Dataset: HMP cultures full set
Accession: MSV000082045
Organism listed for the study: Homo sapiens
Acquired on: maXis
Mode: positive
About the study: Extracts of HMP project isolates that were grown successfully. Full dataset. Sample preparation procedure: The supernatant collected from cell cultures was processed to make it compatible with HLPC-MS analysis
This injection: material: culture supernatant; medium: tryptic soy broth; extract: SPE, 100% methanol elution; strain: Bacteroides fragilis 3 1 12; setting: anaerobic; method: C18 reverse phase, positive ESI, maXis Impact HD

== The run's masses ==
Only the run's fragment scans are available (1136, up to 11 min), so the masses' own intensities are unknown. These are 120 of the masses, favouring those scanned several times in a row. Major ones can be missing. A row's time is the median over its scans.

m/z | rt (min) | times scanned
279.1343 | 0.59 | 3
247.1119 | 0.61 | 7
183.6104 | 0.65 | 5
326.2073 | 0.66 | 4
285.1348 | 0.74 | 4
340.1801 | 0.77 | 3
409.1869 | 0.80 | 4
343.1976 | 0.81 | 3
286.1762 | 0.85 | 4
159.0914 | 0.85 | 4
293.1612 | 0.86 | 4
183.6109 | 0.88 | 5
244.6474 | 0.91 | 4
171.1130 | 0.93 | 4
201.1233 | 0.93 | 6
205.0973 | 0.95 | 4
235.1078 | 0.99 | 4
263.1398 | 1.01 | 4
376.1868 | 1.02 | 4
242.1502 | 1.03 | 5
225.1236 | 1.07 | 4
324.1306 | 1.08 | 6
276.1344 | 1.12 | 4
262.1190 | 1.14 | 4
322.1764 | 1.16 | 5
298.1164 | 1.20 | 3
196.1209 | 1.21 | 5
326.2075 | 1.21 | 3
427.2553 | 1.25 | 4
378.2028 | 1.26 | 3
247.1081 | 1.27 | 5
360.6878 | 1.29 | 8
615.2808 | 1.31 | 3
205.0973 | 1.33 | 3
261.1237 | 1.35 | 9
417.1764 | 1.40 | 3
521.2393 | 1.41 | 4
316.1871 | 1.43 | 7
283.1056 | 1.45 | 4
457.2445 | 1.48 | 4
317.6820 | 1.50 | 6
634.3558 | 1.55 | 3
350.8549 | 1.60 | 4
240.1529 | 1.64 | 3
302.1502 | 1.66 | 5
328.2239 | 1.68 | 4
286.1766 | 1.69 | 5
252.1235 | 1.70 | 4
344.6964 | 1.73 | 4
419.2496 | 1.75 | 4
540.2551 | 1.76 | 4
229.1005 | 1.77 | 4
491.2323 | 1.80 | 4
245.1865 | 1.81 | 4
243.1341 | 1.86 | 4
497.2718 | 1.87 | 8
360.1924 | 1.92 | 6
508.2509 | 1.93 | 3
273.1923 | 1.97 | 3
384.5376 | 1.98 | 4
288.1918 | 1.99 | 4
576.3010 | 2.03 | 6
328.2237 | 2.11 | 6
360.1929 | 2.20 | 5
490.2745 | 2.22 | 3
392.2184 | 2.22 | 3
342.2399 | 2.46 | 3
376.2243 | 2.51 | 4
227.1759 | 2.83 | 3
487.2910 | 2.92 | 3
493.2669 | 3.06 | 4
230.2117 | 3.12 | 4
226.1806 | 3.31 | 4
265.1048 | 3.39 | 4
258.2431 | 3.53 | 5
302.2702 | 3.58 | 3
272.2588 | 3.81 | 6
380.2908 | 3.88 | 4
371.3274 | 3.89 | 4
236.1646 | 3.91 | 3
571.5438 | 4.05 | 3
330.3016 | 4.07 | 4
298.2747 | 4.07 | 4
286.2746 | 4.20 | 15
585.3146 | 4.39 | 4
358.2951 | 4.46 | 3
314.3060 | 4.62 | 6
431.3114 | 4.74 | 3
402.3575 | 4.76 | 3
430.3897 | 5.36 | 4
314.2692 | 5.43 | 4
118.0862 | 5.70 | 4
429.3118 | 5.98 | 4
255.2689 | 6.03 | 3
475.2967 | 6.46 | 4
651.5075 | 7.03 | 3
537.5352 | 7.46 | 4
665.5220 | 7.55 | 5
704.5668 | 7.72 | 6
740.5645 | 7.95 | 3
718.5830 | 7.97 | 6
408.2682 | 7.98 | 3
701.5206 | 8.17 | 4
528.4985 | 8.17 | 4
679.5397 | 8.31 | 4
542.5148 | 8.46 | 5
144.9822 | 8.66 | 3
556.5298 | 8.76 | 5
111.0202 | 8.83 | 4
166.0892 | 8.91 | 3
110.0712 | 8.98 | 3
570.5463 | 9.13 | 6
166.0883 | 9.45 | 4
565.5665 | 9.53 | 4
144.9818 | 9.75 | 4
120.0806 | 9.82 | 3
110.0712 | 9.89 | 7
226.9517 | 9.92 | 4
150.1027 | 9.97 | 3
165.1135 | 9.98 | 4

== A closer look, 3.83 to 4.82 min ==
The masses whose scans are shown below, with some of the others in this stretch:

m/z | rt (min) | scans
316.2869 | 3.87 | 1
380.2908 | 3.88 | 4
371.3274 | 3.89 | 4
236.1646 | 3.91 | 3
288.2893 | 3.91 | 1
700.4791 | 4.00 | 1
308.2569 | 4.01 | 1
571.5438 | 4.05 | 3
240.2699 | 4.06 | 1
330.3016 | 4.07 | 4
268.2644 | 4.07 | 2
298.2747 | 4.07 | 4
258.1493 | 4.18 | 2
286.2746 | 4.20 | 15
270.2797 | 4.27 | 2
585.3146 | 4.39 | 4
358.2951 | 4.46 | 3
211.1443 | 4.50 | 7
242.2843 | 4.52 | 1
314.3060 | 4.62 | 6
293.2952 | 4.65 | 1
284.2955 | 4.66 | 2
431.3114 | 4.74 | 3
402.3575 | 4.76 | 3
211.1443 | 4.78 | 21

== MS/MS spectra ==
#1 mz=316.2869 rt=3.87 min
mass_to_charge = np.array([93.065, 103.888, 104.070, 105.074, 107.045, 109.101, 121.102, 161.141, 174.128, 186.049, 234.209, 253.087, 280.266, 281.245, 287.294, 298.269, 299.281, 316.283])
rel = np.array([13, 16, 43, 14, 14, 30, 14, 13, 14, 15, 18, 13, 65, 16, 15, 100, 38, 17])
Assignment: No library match. Formula: undetermined. Precursor loses 2 H2O to 280.266. Small ions: 109.101 C8H13+, 104.070 C4H10NO2+.

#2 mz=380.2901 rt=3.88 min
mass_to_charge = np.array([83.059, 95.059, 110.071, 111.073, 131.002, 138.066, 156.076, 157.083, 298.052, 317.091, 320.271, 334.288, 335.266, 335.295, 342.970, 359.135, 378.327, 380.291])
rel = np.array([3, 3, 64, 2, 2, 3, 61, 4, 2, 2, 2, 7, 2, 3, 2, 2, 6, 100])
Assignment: C21H38N3O3+; most likely C21H37N3O3 as [M+H]+. No structure assigned.
Peak formulas, by exact mass: m/z 380.291 C21H38N3O3+ (precursor); m/z 156.076 C6H10N3O2+; m/z 138.066 C6H8N3O+; m/z 110.071 C5H8N3+; m/z 95.059 C5H7N2+; m/z 83.059 C4H7N2+
Ranked candidates for C21H37N3O3 [M+H]+: 3-(1H-imidazol-5-yl)-2-(pentadecanoylamino)propanoic acid, CCCCCCCCCCCCCCC(=O)NC(Cc1cnc[nH]1)C(=O)O (in silico): 0.09; His-C15:0, CCCCCCCCCCCCCCC(=O)NC(Cc1ncc[nH]1)C(=O)O: 0.05; other: 0.86

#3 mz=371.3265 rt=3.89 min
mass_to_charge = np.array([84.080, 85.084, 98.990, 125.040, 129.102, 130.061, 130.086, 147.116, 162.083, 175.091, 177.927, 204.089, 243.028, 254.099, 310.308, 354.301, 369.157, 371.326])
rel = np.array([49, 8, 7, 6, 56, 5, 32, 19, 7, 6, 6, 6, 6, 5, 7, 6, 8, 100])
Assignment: The ion is C21H43N2O3+.
Peak formulas, by exact mass: m/z 371.326 C21H43N2O3+ (precursor); m/z 354.301 C21H40NO3+ (loss of NH3); m/z 310.308 C20H40NO+ (loss of CH3NO2); m/z 147.116 C11H15+; m/z 130.086 C6H12NO2+; m/z 129.102 C6H13N2O+; m/z 84.080 C5H10N+

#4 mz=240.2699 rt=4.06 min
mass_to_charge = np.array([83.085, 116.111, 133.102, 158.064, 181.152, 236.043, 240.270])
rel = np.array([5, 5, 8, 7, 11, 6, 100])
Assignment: Tentative composition C16H34N+. Possibly formed in the source.

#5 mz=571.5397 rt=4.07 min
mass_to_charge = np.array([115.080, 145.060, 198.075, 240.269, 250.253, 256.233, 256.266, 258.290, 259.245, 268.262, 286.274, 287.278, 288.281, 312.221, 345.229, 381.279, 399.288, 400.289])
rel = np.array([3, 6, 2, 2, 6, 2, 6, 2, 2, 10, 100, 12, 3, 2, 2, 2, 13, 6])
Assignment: Possibly a dimer of the ion at 286.274. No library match. Candidate ion formulas, none certain: C34H71N2O4+, score 0.49. Small ions: 145.060 C5H9N2O3+.

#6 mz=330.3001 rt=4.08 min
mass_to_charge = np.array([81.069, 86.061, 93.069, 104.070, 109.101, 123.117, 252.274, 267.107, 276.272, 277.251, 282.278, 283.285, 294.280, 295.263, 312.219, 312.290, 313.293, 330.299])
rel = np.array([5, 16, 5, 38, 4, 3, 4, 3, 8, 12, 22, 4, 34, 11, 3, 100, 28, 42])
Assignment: C19H40NO3+; most likely C19H39NO3 as [M+H]+. No structure assigned.
Peak formulas, by exact mass: m/z 330.299 C19H40NO3+ (precursor); m/z 312.290 C19H38NO2+ (loss of H2O); m/z 295.263 C19H35O2+ (loss of H2O + NH3); m/z 294.280 C19H36NO+ (loss of 2 H2O); m/z 282.278 C18H36NO+ (loss of CH4O2); m/z 277.251 C19H33O+ (loss of 2 H2O + NH3); m/z 104.070 C4H10NO2+; m/z 93.069 C7H9+; m/z 86.061 C4H8NO+; m/z 81.069 C6H9+

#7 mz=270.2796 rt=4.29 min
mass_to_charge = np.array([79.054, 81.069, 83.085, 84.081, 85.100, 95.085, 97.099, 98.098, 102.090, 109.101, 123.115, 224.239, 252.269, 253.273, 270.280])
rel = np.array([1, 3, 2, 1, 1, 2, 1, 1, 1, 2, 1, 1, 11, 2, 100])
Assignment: The ion is C17H36NO+.
Peak formulas, by exact mass: m/z 270.280 C17H36NO+ (precursor); m/z 252.269 C17H34N+ (loss of H2O); m/z 109.101 C8H13+; m/z 102.090 C5H12NO+; m/z 95.085 C7H11+; m/z 84.081 C5H10N+; m/z 83.085 C6H11+; m/z 81.069 C6H9+; m/z 79.054 C6H7+

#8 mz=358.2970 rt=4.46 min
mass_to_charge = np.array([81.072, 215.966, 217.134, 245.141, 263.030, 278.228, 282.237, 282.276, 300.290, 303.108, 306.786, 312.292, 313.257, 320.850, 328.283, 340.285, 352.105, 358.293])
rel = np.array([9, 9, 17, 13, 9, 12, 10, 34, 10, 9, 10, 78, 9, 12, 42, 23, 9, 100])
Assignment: The ion is C20H40NO4+. This scan alone may not settle the call.

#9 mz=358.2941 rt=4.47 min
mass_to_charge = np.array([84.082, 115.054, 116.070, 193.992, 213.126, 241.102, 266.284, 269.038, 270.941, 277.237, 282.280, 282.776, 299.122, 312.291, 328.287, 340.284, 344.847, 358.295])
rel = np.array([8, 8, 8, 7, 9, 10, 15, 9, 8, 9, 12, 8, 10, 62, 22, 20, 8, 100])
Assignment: The ion is C20H40NO4+.
Peak formulas, by exact mass: m/z 358.295 C20H40NO4+ (precursor); m/z 340.284 C20H38NO3+ (loss of H2O); m/z 312.291 C19H38NO2+ (loss of CH2O2); m/z 282.280 C18H36NO+ (loss of C2H4O3); m/z 277.237 C15H33O4+ (loss of C5H7N); m/z 266.284 C18H36N+ (loss of C2H4O4); m/z 116.070 C5H10NO2+; m/z 115.054 C9H7+; m/z 84.082 C5H10N+

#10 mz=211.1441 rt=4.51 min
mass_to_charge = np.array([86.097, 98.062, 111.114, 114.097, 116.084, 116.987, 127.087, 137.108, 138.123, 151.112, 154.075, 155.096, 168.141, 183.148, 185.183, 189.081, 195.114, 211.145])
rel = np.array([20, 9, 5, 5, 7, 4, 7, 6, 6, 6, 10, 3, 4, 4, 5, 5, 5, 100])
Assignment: C11H19N2O2+; most likely C11H18N2O2 as [M+H]+. No structure assigned.

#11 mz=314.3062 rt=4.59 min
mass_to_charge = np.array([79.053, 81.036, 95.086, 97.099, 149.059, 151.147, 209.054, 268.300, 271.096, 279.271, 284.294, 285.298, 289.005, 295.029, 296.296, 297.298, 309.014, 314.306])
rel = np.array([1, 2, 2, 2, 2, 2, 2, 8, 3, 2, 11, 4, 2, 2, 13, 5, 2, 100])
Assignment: C19H40NO2+; most likely C19H39NO2 as [M+H]+. No structure assigned.
Peak formulas, by exact mass: m/z 314.306 C19H40NO2+ (precursor); m/z 296.296 C19H38NO+ (loss of H2O); m/z 284.294 C18H38NO+ (loss of CH2O); m/z 268.300 C18H38N+ (loss of CH2O2); m/z 151.147 C11H19+; m/z 95.086 C7H11+; m/z 79.053 C6H7+

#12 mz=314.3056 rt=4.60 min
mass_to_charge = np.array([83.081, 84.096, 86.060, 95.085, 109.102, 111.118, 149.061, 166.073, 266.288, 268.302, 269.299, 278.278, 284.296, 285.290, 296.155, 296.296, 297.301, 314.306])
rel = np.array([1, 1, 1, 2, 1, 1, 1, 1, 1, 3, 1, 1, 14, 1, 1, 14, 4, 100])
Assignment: C19H40NO2+; most likely C19H39NO2 as [M+H]+. No structure assigned. This scan alone may not settle the call.
Peak formulas, by exact mass: m/z 314.306 C19H40NO2+ (precursor); m/z 296.296 C19H38NO+ (loss of H2O); m/z 284.296 C18H38NO+ (loss of CH2O); m/z 95.085 C7H11+; m/z 86.060 C4H8NO+

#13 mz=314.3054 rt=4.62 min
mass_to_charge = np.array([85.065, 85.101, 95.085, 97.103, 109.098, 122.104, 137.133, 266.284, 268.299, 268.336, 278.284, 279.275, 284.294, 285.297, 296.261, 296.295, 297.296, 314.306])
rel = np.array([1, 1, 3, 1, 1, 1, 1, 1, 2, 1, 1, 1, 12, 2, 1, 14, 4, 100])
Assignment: The ion is C19H40NO2+.
Peak formulas, by exact mass: m/z 314.306 C19H40NO2+ (precursor); m/z 296.295 C19H38NO+ (loss of H2O); m/z 284.294 C18H38NO+ (loss of CH2O); m/z 278.284 C19H36N+ (loss of 2 H2O); m/z 268.299 C18H38N+ (loss of CH2O2); m/z 266.284 C18H36N+ (loss of CH4O2); m/z 137.133 C10H17+; m/z 95.085 C7H11+; m/z 85.101 C6H13+; m/z 85.065 C5H9O+
Ranked candidates for C19H39NO2 [M+H]+: 2-amino-1-hydroxynonadecan-3-one, CCCCCCCCCCCCCCCCC(=O)C(N)CO: 0.20; other: 0.80

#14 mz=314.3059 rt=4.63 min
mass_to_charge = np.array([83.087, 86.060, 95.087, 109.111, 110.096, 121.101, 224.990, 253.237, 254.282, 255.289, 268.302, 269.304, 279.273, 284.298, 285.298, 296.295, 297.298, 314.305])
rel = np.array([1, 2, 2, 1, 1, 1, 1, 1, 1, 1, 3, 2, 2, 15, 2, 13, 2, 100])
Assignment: The ion is C19H40NO2+. This scan alone may not settle the call.

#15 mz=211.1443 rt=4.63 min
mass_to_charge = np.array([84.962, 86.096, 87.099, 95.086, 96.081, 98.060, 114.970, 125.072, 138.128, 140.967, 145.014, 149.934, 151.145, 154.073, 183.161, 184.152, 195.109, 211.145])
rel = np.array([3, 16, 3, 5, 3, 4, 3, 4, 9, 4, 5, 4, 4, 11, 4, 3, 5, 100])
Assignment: Tentatively Cyclo(proline-leucine), CC(C)CC1NC(=O)C2CCCN2C1=O or a related isomer (C11H18N2O2, [M+H]+).

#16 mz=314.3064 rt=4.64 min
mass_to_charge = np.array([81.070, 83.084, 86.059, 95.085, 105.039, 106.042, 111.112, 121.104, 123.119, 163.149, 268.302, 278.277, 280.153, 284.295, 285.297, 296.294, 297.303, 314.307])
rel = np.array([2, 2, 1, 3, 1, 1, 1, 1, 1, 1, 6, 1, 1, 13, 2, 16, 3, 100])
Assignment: The ion is C19H40NO2+.
Peak formulas, by exact mass: m/z 314.307 C19H40NO2+ (precursor); m/z 296.294 C19H38NO+ (loss of H2O); m/z 284.295 C18H38NO+ (loss of CH2O); m/z 95.085 C7H11+; m/z 86.059 C4H8NO+; m/z 81.070 C6H9+
Ranked candidates for C19H39NO2 [M+H]+: 2-amino-1-hydroxynonadecan-3-one, CCCCCCCCCCCCCCCCC(=O)C(N)CO: 0.20; other: 0.80

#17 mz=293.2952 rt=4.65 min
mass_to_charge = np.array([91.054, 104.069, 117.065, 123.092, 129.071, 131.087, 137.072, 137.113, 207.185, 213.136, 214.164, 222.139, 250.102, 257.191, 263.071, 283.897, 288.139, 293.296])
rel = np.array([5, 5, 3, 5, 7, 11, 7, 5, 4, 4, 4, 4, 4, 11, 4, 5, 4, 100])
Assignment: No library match. Formula: undetermined. Small ions: 123.092 C7H11N2+, 91.054 C7H7+.

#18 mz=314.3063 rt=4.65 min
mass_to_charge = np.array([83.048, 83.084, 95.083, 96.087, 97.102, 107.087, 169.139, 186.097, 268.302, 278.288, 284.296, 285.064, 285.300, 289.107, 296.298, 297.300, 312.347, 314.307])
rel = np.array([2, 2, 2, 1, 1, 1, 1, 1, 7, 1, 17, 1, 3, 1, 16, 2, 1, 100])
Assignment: The ion is C19H40NO2+. This scan alone may not settle the call.

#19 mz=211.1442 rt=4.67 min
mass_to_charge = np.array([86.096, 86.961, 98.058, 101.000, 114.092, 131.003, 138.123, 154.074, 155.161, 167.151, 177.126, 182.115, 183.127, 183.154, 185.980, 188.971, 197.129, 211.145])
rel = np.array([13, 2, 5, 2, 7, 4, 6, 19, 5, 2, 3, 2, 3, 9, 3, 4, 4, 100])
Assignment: Tentatively Cyclo(proline-leucine), CC(C)CC1NC(=O)C2CCCN2C1=O or a related isomer (C11H18N2O2, [M+H]+).

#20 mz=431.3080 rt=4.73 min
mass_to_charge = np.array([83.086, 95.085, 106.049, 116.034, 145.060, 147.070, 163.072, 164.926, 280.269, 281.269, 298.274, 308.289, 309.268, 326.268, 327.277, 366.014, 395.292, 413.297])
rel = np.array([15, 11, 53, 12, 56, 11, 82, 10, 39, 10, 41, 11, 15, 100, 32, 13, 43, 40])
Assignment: C22H43N2O6+; most likely C22H42N2O6 as [M+H]+. No structure assigned. Class: Carboxylic acids and derivatives.
Peak formulas, by exact mass: m/z 395.292 C22H39N2O4+ (loss of 2 H2O); m/z 326.268 C19H36NO3+; m/z 298.274 C18H36NO2+; m/z 145.060 C5H9N2O3+; m/z 116.034 C4H6NO3+; m/z 106.049 C3H8NO3+; m/z 95.085 C7H11+; m/z 83.086 C6H11+
Ranked candidates for C22H42N2O6 [M+H]+: N-3-hydroxy-13-methyl-hexadecanoyl glycyl-serine, CC(C)CCCCCCCCCCCC(O)CC(=O)NCC(=O)NC(CO)C(=O)O: 0.46; CCCCCCCCCCCCCCC(O)CC(=O)NCC(=O)NC(CO)C(=O)O (in silico): 0.04; other: 0.50

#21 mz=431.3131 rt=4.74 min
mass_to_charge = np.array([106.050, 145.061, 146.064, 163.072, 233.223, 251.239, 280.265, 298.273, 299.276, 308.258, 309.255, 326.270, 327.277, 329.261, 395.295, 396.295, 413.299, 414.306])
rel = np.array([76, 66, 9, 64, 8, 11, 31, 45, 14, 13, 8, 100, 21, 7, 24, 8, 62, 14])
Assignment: C22H43N2O6+; most likely C22H42N2O6 as [M+H]+. No structure assigned.
Peak formulas, by exact mass: m/z 413.299 C22H41N2O5+ (loss of H2O); m/z 326.270 C19H36NO3+; m/z 309.255 C18H33N2O2+; m/z 308.258 C19H34NO2+; m/z 298.273 C18H36NO2+; m/z 233.223 C12H29N2O2+; m/z 163.072 C5H11N2O4+; m/z 145.061 C5H9N2O3+; m/z 106.050 C3H8NO3+
Ranked candidates for C22H42N2O6 [M+H]+: N-3-hydroxy-13-methyl-hexadecanoyl glycyl-serine, CC(C)CCCCCCCCCCCC(O)CC(=O)NCC(=O)NC(CO)C(=O)O: 0.46; CCCCCCCCCCCCCCC(O)CC(=O)NCC(=O)NC(CO)C(=O)O (in silico): 0.04; other: 0.50

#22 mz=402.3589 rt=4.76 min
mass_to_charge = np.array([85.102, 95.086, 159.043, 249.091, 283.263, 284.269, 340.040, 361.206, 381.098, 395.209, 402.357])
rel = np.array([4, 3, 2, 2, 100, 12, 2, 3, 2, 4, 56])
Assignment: Tentatively 2-hexadecanoyloxyethyl-bis(2-hydroxyethyl)-methylazanium, CCCCCCCCCCCCCCCC(=O)OCC[N+](C)(CCO)CCO or a related isomer (C23H48NO4, [M]+).
Peak formulas, by exact mass: m/z 402.357 C23H48NO4+ (precursor); m/z 283.263 C18H35O2+

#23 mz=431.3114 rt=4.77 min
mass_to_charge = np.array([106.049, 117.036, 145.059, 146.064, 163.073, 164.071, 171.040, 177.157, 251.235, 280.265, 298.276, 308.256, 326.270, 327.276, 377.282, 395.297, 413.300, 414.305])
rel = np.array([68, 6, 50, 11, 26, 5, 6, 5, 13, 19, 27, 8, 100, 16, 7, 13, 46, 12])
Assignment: C22H43N2O6+; most likely C22H42N2O6 as [M+H]+. No structure assigned.
Peak formulas, by exact mass: m/z 413.300 C22H41N2O5+ (loss of H2O); m/z 326.270 C19H36NO3+; m/z 308.256 C19H34NO2+; m/z 251.235 C17H31O+; m/z 171.040 C6H7N2O4+; m/z 164.071 C9H10NO2+; m/z 106.049 C3H8NO3+
Ranked candidates for C22H42N2O6 [M+H]+: N-3-hydroxy-13-methyl-hexadecanoyl glycyl-serine, CC(C)CCCCCCCCCCCC(O)CC(=O)NCC(=O)NC(CO)C(=O)O: 0.46; CCCCCCCCCCCCCCC(O)CC(=O)NCC(=O)NC(CO)C(=O)O (in silico): 0.04; other: 0.50

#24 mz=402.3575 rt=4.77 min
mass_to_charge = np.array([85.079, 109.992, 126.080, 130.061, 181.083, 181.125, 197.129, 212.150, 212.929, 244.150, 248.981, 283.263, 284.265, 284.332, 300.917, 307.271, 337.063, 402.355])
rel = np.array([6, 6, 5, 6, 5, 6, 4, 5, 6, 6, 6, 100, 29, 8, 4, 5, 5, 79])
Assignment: Tentative composition C23H48NO4+.
Peak formulas, by exact mass: m/z 402.355 C23H48NO4+ (precursor); m/z 284.332 C19H42N+; m/z 283.263 C18H35O2+

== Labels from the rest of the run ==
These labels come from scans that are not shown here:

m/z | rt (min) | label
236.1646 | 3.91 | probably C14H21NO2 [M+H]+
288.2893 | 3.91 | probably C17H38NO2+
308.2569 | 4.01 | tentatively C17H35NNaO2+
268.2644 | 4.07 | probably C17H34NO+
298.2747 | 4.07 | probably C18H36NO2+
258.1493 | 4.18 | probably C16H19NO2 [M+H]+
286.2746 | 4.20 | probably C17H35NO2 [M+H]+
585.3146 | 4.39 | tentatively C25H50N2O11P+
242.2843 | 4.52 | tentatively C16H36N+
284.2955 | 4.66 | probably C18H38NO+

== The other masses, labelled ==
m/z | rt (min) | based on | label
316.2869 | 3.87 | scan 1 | unknown
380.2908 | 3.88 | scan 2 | probably C21H37N3O3 [M+H]+
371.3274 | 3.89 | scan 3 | C21H43N2O3+
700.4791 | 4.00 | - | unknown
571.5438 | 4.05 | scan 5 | unknown
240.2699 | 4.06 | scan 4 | tentatively C16H34N+
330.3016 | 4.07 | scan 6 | probably C19H39NO3 [M+H]+
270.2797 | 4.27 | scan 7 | C17H36NO+
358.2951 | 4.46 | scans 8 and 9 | probably C20H40NO4+
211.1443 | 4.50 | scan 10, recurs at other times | probably C11H18N2O2 [M+H]+ (perhaps background, or a peak's tail)
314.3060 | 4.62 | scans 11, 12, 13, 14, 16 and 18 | probably C19H39NO2 [M+H]+
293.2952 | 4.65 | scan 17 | unknown
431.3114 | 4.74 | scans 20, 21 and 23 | probably C22H42N2O6 [M+H]+
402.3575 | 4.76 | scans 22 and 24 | tentatively 2-hexadecanoyloxyethyl-bis(2-hydroxyethyl)-methylazanium or an isomer, C23H48NO4 [M]+, usually a lab contaminant
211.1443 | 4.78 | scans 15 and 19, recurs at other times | tentatively Cyclo(proline-leucine) or an isomer, C11H18N2O2 [M+H]+ (perhaps background, or a peak's tail)